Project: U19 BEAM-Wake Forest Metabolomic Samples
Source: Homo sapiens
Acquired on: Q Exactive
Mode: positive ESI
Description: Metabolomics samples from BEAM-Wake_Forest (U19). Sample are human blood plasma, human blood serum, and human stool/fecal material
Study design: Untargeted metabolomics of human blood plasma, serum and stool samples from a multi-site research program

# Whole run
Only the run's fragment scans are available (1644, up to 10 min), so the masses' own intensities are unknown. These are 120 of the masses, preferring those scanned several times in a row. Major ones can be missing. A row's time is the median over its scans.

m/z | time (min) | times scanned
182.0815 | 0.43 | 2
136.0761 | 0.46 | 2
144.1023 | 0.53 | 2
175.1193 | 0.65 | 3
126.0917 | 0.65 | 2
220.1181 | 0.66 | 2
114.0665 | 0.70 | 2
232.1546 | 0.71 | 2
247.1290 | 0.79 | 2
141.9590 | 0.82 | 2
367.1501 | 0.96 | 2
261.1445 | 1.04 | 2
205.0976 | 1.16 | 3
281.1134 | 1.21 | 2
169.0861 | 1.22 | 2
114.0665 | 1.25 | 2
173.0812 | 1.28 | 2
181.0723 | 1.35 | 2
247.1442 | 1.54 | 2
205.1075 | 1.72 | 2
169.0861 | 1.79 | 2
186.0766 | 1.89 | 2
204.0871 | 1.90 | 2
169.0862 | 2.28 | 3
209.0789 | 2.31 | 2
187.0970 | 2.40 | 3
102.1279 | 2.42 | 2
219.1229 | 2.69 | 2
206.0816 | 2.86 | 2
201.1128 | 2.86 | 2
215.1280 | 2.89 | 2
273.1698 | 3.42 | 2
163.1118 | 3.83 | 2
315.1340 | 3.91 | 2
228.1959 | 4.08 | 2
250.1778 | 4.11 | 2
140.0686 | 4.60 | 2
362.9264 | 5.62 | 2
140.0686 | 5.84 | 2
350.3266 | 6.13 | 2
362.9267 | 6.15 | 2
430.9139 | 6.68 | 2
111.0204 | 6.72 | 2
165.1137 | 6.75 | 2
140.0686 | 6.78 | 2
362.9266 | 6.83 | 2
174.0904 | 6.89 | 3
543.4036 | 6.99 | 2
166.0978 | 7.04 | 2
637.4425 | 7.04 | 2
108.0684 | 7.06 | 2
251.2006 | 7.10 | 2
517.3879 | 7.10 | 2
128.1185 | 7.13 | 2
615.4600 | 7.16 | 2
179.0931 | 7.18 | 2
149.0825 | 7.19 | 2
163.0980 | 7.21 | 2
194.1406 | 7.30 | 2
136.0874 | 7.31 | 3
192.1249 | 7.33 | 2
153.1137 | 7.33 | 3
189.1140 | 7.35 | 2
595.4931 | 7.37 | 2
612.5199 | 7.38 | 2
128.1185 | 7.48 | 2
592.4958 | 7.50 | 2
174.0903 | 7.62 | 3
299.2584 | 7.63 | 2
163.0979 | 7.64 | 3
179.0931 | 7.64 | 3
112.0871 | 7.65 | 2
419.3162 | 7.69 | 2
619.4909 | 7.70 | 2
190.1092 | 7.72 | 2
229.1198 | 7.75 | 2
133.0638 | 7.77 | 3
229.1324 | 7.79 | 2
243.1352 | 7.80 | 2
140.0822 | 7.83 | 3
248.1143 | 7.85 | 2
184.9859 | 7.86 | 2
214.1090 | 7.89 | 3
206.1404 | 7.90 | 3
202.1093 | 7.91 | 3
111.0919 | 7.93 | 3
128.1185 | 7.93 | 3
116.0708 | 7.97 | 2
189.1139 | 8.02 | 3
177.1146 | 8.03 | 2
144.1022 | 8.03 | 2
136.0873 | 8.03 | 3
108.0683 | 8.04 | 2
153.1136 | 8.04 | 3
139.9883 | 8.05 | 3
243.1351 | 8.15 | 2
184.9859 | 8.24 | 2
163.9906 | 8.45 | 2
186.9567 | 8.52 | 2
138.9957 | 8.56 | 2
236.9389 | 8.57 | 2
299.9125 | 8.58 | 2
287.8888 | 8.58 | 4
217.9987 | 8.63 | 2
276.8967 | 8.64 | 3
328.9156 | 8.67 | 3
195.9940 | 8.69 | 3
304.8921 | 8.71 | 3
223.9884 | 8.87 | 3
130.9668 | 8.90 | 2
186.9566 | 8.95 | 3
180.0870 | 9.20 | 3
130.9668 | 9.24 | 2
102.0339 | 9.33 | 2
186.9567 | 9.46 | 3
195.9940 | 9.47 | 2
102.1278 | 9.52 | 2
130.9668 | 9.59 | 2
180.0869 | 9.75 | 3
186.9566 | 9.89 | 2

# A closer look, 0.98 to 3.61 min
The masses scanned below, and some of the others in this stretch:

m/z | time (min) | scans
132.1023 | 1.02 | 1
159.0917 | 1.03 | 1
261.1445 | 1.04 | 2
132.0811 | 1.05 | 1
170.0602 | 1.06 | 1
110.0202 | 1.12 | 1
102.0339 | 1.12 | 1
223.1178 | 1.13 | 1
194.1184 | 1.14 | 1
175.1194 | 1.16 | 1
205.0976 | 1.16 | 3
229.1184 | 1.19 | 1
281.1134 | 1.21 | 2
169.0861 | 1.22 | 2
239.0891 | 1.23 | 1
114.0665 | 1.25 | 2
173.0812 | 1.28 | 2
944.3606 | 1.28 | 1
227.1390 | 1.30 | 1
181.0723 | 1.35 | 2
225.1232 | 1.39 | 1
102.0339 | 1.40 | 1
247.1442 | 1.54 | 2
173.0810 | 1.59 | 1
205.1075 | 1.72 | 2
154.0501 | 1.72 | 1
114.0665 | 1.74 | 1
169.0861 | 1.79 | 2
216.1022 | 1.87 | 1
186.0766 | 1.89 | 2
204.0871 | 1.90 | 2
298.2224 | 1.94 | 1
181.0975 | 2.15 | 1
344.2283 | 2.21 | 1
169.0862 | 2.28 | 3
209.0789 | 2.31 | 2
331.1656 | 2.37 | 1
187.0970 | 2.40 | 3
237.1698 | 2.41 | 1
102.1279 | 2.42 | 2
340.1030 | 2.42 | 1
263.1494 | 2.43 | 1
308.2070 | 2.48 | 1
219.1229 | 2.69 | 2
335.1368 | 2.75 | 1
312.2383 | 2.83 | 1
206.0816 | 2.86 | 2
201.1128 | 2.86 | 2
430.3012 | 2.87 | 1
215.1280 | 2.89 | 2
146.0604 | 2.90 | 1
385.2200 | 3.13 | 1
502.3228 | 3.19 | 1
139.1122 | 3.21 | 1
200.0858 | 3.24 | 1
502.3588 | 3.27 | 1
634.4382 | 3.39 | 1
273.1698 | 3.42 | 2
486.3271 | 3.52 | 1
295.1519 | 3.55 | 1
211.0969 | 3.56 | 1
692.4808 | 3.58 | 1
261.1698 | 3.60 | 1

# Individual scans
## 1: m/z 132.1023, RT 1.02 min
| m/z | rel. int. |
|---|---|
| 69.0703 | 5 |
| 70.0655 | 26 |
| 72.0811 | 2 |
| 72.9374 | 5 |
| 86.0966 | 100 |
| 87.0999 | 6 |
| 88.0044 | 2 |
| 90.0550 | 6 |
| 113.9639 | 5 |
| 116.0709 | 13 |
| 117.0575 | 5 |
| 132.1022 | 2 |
[M+H]+ of C6H13NO2; a weak lead is Leucine, CC(C)CC(N)C(=O)O or something close to it. Confidence 0.67. Class: Carboxylic acids and derivatives.
Annotated peaks: m/z 69.0703 C5H9+; m/z 70.0655 C4H8N+; m/z 86.0966 C5H12N+; m/z 90.0550 C3H8NO2+; m/z 116.0709 C5H10NO2+; m/z 132.1022 C6H14NO2+ (precursor)

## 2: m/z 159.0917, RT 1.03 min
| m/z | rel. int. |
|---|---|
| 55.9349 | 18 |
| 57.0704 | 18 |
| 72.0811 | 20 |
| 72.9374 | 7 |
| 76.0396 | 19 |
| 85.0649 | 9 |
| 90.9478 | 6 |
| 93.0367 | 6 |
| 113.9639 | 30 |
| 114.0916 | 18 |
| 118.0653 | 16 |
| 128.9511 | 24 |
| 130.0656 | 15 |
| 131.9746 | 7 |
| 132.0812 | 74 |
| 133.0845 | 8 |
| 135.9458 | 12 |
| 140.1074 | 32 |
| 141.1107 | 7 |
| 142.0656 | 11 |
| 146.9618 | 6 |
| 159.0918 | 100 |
Tentative composition C10H11N2+.

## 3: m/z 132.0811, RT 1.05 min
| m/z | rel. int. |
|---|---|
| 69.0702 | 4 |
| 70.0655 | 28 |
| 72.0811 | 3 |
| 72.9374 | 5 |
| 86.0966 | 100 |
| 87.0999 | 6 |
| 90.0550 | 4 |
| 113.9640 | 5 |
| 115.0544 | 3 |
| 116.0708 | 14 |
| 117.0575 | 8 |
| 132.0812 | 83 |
Tentative composition C9H10N+. Some main peaks are unassigned, so the spectrum may be mixed.

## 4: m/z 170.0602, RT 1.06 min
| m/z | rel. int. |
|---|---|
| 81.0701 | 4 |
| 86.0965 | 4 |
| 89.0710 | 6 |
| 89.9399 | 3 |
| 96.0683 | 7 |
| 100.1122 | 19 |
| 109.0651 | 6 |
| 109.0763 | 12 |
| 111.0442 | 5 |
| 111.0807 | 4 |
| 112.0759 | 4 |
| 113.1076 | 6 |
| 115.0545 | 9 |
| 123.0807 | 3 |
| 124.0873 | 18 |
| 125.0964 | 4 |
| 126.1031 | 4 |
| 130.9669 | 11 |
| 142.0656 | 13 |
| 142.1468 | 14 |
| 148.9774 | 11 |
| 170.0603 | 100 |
Ion formula C11H8NO+; adduct and structure open. A better scan would help confirm this.

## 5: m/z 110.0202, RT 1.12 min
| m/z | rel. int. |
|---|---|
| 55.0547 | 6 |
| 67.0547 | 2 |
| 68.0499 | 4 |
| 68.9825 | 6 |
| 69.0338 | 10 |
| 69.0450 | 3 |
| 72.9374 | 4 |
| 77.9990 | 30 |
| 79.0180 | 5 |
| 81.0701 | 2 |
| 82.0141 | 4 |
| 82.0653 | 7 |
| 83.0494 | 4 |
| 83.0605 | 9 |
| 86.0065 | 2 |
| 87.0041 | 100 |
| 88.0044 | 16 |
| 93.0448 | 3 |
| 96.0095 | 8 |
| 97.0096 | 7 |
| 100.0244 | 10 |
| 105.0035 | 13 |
Likely inorganic or metal-containing ion. Confidence 0.91.

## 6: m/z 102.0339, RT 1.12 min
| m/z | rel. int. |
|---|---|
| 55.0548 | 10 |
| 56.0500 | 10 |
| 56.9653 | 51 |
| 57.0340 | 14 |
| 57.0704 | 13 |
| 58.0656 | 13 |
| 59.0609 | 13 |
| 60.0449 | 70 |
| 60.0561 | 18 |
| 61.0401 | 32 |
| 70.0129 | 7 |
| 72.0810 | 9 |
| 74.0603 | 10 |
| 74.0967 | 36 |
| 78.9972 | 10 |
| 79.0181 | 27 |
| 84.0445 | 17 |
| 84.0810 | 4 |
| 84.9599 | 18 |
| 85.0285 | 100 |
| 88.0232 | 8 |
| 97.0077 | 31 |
Unassigned.

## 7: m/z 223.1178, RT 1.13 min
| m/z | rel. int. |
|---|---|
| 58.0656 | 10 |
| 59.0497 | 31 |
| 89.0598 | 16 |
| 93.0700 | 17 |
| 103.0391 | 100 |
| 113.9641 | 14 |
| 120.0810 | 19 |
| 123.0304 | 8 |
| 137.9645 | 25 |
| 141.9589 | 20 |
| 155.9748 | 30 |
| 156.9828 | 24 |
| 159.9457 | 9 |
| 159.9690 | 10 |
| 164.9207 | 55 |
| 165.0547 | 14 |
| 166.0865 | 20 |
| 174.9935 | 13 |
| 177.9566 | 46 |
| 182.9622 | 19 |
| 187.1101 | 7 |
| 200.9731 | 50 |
Small ions: 166.0865 C9H12NO2+, 120.0810 C8H10N+, 103.0391 C4H7O3+, 89.0598 C4H9O2+, 59.0497 C3H7O+, 58.0656 C3H8N+.

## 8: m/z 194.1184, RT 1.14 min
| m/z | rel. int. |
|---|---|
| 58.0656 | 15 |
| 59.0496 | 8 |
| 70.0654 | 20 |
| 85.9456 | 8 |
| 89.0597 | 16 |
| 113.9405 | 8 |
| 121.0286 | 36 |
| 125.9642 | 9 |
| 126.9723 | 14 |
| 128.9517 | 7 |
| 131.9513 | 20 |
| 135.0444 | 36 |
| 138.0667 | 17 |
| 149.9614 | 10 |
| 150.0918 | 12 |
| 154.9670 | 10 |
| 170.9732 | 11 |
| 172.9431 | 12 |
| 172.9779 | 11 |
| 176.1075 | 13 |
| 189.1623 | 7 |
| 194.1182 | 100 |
Tentative composition C11H16NO2+. A better scan would help confirm this.

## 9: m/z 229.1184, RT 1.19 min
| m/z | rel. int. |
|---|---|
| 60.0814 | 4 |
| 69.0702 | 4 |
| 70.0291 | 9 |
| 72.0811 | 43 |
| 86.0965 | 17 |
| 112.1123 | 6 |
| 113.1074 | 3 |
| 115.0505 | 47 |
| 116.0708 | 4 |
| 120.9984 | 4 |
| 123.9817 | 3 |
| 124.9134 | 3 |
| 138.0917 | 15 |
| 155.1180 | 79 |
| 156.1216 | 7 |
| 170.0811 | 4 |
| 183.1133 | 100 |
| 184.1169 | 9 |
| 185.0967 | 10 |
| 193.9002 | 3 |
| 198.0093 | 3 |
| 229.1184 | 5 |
C10H17N2O4+; most likely C10H16N2O4 as [M+H]+. No structure assigned. Confidence 0.79. Class: Carboxylic acids and derivatives.
Annotated peaks: m/z 69.0702 C5H9+; m/z 70.0291 C3H4NO+; m/z 72.0811 C4H10N+; m/z 86.0965 C5H12N+; m/z 112.1123 C7H14N+; m/z 115.0505 C4H7N2O2+; m/z 116.0708 C5H10NO2+; m/z 138.0917 C8H12NO+; m/z 155.1180 C8H15N2O+; m/z 170.0811 C8H12NO3+; m/z 183.1133 C9H15N2O2+; m/z 229.1184 C10H17N2O4+ (precursor)

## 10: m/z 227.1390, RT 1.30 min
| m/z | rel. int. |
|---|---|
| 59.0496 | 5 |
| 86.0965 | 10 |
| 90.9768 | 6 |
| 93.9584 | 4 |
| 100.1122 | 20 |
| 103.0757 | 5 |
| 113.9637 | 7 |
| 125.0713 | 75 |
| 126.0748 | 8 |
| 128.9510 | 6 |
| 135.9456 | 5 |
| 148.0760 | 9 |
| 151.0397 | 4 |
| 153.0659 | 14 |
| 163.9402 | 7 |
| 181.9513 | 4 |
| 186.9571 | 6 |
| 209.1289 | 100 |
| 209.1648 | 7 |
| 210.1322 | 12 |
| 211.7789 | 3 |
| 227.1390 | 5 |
C11H19N2O3+; most likely C11H18N2O3 as [M+H]+. No structure assigned. Confidence 0.95.
Annotated peaks: m/z 59.0496 C3H7O+; m/z 86.0965 C5H12N+; m/z 100.1122 C6H14N+; m/z 103.0757 C5H11O2+; m/z 125.0713 C6H9N2O+; m/z 148.0760 C9H10NO+; m/z 153.0659 C7H9N2O2+; m/z 209.1289 C11H17N2O2+; m/z 227.1390 C11H19N2O3+ (precursor)

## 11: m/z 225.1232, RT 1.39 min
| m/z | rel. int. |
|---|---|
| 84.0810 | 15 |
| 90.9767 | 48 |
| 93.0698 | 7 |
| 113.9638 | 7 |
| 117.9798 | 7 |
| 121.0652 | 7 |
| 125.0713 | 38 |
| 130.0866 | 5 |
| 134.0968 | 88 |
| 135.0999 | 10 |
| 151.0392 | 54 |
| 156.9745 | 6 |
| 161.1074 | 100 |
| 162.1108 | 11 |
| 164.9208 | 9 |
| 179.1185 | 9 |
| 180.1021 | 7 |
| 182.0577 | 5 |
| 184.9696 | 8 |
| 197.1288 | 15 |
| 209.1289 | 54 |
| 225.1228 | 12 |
Ion formula C11H17N2O3+; adduct and structure open. Confidence 0.94.
Candidates for C11H16N2O3 [M+H]+, with the chance of each: 2-amino-6-(2-formylpyrrol-1-yl)hexanoic acid, NC(CCCCn1cccc1C=O)C(=O)O: 10%; something else: 90%
Annotated peaks: m/z 84.0810 C5H10N+; m/z 93.0698 C7H9+; m/z 121.0652 C8H9O+; m/z 125.0713 C6H9N2O+; m/z 130.0866 C6H12NO2+; m/z 134.0968 C9H12N+; m/z 151.0392 C8H7O3+; m/z 161.1074 C10H13N2+; m/z 179.1185 C10H15N2O+; m/z 180.1021 C10H14NO2+; m/z 197.1288 C10H17N2O2+; m/z 225.1228 C11H17N2O3+ (precursor)

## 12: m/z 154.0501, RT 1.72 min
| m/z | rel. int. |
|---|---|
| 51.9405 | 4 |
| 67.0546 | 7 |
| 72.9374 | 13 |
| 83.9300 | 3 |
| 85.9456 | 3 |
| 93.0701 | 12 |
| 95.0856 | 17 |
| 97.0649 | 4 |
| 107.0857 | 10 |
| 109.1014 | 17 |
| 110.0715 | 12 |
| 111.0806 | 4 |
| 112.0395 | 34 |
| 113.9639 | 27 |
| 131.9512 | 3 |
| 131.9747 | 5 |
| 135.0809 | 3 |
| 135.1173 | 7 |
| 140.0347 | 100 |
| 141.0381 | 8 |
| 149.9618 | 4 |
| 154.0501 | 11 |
C7H8NO3+; most likely C7H7NO3 as [M+H]+. No structure assigned. Confidence 0.95.
Annotated peaks: m/z 67.0546 C5H7+; m/z 112.0395 C5H6NO2+; m/z 140.0347 C6H6NO3+; m/z 154.0501 C7H8NO3+ (precursor)

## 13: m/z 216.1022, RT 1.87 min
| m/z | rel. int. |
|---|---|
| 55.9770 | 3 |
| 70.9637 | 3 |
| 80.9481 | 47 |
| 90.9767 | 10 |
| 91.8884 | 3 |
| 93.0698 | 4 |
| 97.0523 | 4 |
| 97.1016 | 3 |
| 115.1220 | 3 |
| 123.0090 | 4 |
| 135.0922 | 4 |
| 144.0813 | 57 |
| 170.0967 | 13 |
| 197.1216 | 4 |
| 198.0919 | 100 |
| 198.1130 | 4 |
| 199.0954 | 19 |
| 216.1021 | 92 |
C13H14NO2+; most likely C13H13NO2 as [M+H]+. No structure assigned. Confidence 0.89.
Annotated peaks: m/z 144.0813 C10H10N+; m/z 170.0967 C12H12N+; m/z 198.0919 C13H12NO+; m/z 216.1021 C13H14NO2+ (precursor)

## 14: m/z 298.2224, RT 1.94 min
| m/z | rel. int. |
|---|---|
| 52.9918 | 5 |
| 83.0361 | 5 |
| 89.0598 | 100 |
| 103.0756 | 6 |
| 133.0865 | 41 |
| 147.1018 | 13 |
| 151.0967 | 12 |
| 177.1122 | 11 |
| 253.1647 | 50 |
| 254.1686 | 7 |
Tentative composition C13H32NO6+. Confidence 0.61.
Annotated peaks: m/z 89.0598 C4H9O2+; m/z 103.0756 C5H11O2+; m/z 133.0865 C6H13O3+; m/z 147.1018 C7H15O3+; m/z 151.0967 C6H15O4+; m/z 253.1647 C11H25O6+

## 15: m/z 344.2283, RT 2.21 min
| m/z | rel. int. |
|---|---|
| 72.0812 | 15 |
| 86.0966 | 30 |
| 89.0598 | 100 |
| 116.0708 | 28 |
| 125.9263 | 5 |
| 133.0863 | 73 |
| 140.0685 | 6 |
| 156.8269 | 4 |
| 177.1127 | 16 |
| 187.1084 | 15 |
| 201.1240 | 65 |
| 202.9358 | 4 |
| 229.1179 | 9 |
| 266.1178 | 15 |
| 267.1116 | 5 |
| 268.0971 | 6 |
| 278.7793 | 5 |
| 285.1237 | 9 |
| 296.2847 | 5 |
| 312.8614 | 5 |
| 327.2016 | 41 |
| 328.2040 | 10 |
Ion formula C14H34NO8+; adduct and structure open. Confidence 1.00.
Annotated peaks: m/z 89.0598 C4H9O2+; m/z 133.0863 C6H13O3+; m/z 177.1127 C8H17O4+; m/z 327.2016 C14H31O8+

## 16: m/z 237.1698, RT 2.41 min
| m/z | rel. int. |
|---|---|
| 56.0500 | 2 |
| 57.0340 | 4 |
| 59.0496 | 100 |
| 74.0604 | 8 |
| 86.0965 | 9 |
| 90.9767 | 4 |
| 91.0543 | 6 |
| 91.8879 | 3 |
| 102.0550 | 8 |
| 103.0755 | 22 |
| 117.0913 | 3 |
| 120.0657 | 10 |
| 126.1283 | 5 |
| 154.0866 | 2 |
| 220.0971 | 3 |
C11H25O5+; most likely C11H24O5 as [M+H]+. No structure assigned. Confidence 0.95. Class: Organooxygen compounds.
Candidates for C11H24O5 [M+H]+, with the chance of each: COCCOCCCOCCOCCOC (in silico): 9%; 1-[1-[2-(2-methoxyethoxy)ethoxy]propan-2-yloxy]propan-2-ol, COCCOCCOCC(C)OCC(C)O: 6%; COCCOCCOCC(C)OCCOC (in silico): 5%; 2-[2-[2-(2-methoxyethoxy)ethoxy]propoxy]propan-1-ol, COCCOCCOC(C)COC(C)CO: 4%; something else: 76%
Annotated peaks: m/z 59.0496 C3H7O+; m/z 91.0543 C7H7+; m/z 103.0755 C5H11O2+

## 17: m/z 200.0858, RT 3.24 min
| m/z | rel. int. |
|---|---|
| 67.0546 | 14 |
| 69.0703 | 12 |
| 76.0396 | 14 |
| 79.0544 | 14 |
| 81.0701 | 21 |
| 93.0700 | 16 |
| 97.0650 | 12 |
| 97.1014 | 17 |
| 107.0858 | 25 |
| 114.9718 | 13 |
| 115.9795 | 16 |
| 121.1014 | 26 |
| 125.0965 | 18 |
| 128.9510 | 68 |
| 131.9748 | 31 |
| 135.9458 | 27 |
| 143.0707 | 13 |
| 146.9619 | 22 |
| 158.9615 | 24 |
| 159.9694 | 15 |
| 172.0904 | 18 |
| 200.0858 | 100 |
Neutral losses: CO to 172.0904. Small ions: 125.0965 C8H13O+, 121.1014 C9H13+, 107.0858 C8H11+, 97.1014 C7H13+, 97.0650 C6H9O+, 93.0700 C7H9+, 81.0701 C6H9+, 79.0544 C6H7+, 69.0703 C5H9+, 67.0546 C5H7+.

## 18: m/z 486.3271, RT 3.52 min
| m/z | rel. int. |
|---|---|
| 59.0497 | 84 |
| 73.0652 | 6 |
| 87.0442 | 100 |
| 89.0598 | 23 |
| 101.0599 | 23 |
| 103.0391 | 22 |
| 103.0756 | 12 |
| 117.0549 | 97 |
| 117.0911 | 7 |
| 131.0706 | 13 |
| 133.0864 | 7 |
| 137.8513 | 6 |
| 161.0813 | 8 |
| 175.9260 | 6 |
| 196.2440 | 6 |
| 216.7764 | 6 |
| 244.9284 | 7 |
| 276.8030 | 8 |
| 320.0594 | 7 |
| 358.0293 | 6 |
Small ions: 161.0813 C7H13O4+, 133.0864 C6H13O3+, 131.0706 C6H11O3+, 117.0911 C6H13O2+, 117.0549 C5H9O3+, 103.0756 C5H11O2+, 103.0391 C4H7O3+, 101.0599 C5H9O2+, 89.0598 C4H9O2+, 87.0442 C4H7O2+, 73.0652 C4H9O+, 59.0497 C3H7O+. Formula candidates: C22H48NO10+ 0.44.

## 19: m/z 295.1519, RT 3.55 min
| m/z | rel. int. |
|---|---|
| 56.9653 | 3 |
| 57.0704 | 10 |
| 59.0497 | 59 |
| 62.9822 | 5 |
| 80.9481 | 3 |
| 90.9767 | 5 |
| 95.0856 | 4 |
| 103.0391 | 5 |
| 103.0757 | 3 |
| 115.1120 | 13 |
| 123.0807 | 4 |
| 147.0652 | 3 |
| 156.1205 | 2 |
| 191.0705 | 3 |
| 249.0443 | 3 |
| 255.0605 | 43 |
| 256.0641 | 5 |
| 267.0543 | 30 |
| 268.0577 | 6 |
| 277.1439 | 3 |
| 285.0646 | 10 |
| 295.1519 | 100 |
Ion formula C14H24NaO5+; adduct and structure open. This ion alone may not settle the call.

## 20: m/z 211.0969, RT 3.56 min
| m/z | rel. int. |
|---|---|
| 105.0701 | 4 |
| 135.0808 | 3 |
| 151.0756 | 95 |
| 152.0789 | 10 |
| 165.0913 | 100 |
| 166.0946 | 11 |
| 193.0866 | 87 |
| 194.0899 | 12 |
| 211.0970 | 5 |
[M+H]+ of C11H14O4; a weak lead is 3-(3,5-dimethoxyphenyl)propanoic acid, COc1cc(CCC(=O)O)cc(OC)c1 or something close to it. Confidence 0.51. Class: Phenylpropanoic acids.
Candidates for C11H14O4 [M+H]+, with the chance of each: 3-(3,5-dimethoxyphenyl)propanoic acid, COc1cc(CCC(=O)O)cc(OC)c1: 38%; something else: 62%
Annotated peaks: m/z 105.0701 C8H9+; m/z 151.0756 C9H11O2+; m/z 165.0913 C10H13O2+; m/z 193.0866 C11H13O3+; m/z 211.0970 C11H15O4+ (precursor)

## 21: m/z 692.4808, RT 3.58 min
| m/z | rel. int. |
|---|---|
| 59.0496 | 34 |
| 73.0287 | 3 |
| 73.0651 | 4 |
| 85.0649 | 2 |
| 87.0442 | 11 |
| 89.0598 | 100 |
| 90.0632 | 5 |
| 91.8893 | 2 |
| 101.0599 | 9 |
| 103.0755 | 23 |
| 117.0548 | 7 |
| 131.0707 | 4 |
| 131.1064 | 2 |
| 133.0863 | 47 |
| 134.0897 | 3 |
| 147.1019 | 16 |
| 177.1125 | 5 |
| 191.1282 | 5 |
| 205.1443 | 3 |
Tentative composition C32H70NO14+. Confidence 0.67.
Candidates for C32H66O14 [M+NH4]+, with the chance of each: CC(CO)OCC(C)OCC(C)OCC(C)OCC(C)OCC(C)OCCOCCOCCOCCOCCOCCOCCO (in silico): 10%; something else: 90%
Annotated peaks: m/z 59.0496 C3H7O+; m/z 87.0442 C4H7O2+; m/z 89.0598 C4H9O2+; m/z 101.0599 C5H9O2+; m/z 103.0755 C5H11O2+; m/z 117.0548 C5H9O3+; m/z 133.0863 C6H13O3+; m/z 147.1019 C7H15O3+; m/z 177.1125 C8H17O4+; m/z 191.1282 C9H19O4+

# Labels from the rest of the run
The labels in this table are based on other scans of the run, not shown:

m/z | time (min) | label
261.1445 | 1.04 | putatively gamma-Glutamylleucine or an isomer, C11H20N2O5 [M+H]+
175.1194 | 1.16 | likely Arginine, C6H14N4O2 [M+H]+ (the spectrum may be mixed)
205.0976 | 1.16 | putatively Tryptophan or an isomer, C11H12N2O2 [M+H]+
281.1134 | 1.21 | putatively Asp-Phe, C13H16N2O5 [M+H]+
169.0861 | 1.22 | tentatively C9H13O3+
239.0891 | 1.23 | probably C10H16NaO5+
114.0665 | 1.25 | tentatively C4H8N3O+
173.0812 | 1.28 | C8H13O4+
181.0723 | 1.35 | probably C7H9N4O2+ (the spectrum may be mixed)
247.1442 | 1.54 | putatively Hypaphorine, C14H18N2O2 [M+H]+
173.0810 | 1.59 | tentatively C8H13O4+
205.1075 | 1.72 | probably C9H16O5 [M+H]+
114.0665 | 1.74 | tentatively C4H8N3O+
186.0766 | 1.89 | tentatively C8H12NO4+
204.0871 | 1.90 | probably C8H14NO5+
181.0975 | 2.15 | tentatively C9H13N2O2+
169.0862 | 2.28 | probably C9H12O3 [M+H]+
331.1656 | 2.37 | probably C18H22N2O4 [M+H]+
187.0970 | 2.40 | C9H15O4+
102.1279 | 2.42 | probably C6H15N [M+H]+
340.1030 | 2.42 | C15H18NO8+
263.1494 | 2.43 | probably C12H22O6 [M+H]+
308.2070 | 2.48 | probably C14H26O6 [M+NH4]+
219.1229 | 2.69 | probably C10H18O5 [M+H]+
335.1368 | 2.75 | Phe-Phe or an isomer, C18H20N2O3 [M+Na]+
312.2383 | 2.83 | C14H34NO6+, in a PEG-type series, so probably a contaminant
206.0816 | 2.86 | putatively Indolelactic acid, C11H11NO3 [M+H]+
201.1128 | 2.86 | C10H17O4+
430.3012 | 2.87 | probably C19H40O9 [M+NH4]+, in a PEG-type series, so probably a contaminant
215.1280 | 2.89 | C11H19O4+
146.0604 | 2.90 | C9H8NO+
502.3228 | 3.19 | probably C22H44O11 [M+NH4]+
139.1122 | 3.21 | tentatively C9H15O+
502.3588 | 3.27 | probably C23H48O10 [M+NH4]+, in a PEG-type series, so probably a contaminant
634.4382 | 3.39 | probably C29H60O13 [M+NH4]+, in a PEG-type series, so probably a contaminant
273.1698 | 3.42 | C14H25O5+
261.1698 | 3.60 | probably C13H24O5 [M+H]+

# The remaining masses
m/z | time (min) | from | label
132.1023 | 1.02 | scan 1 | tentatively Leucine or an isomer, C6H13NO2 [M+H]+
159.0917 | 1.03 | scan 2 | tentatively C10H11N2+
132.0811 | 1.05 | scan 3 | tentatively C9H10N+ (the spectrum may be mixed)
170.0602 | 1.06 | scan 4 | probably C11H8NO+
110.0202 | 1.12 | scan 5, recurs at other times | probably an inorganic or metal-containing ion (perhaps background, or a peak's tail)
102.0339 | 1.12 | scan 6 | unlabelled
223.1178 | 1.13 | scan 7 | unlabelled
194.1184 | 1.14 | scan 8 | tentatively C11H16NO2+
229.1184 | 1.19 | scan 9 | probably C10H16N2O4 [M+H]+
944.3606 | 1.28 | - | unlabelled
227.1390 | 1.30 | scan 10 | probably C11H18N2O3 [M+H]+
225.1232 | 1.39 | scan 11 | C11H17N2O3+
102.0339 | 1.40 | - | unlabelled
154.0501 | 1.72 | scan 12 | probably C7H7NO3 [M+H]+
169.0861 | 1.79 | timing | probably [M+H-2H2O]+ of the molecule that gives 205.1075 (C9H16O5)
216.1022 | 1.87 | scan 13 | probably C13H13NO2 [M+H]+
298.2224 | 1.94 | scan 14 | tentatively C13H32NO6+
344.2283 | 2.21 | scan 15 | C14H34NO8+
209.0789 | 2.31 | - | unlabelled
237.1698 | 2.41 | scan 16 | probably C11H24O5 [M+H]+
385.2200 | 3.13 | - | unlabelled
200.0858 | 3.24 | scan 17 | unlabelled
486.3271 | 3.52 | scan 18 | unlabelled
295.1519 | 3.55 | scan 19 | probably C14H24NaO5+
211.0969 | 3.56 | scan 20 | tentatively 3-(3,5-dimethoxyphenyl)propanoic acid or an isomer, C11H14O4 [M+H]+
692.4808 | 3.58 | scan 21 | tentatively C32H70NO14+, in a PEG-type series, so probably a contaminant

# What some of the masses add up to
- At 1.72 min, 2 masses probably come from one molecule, C9H16O5: 205.1075 [M+H]+ and 169.0861 [M+H-2H2O]+.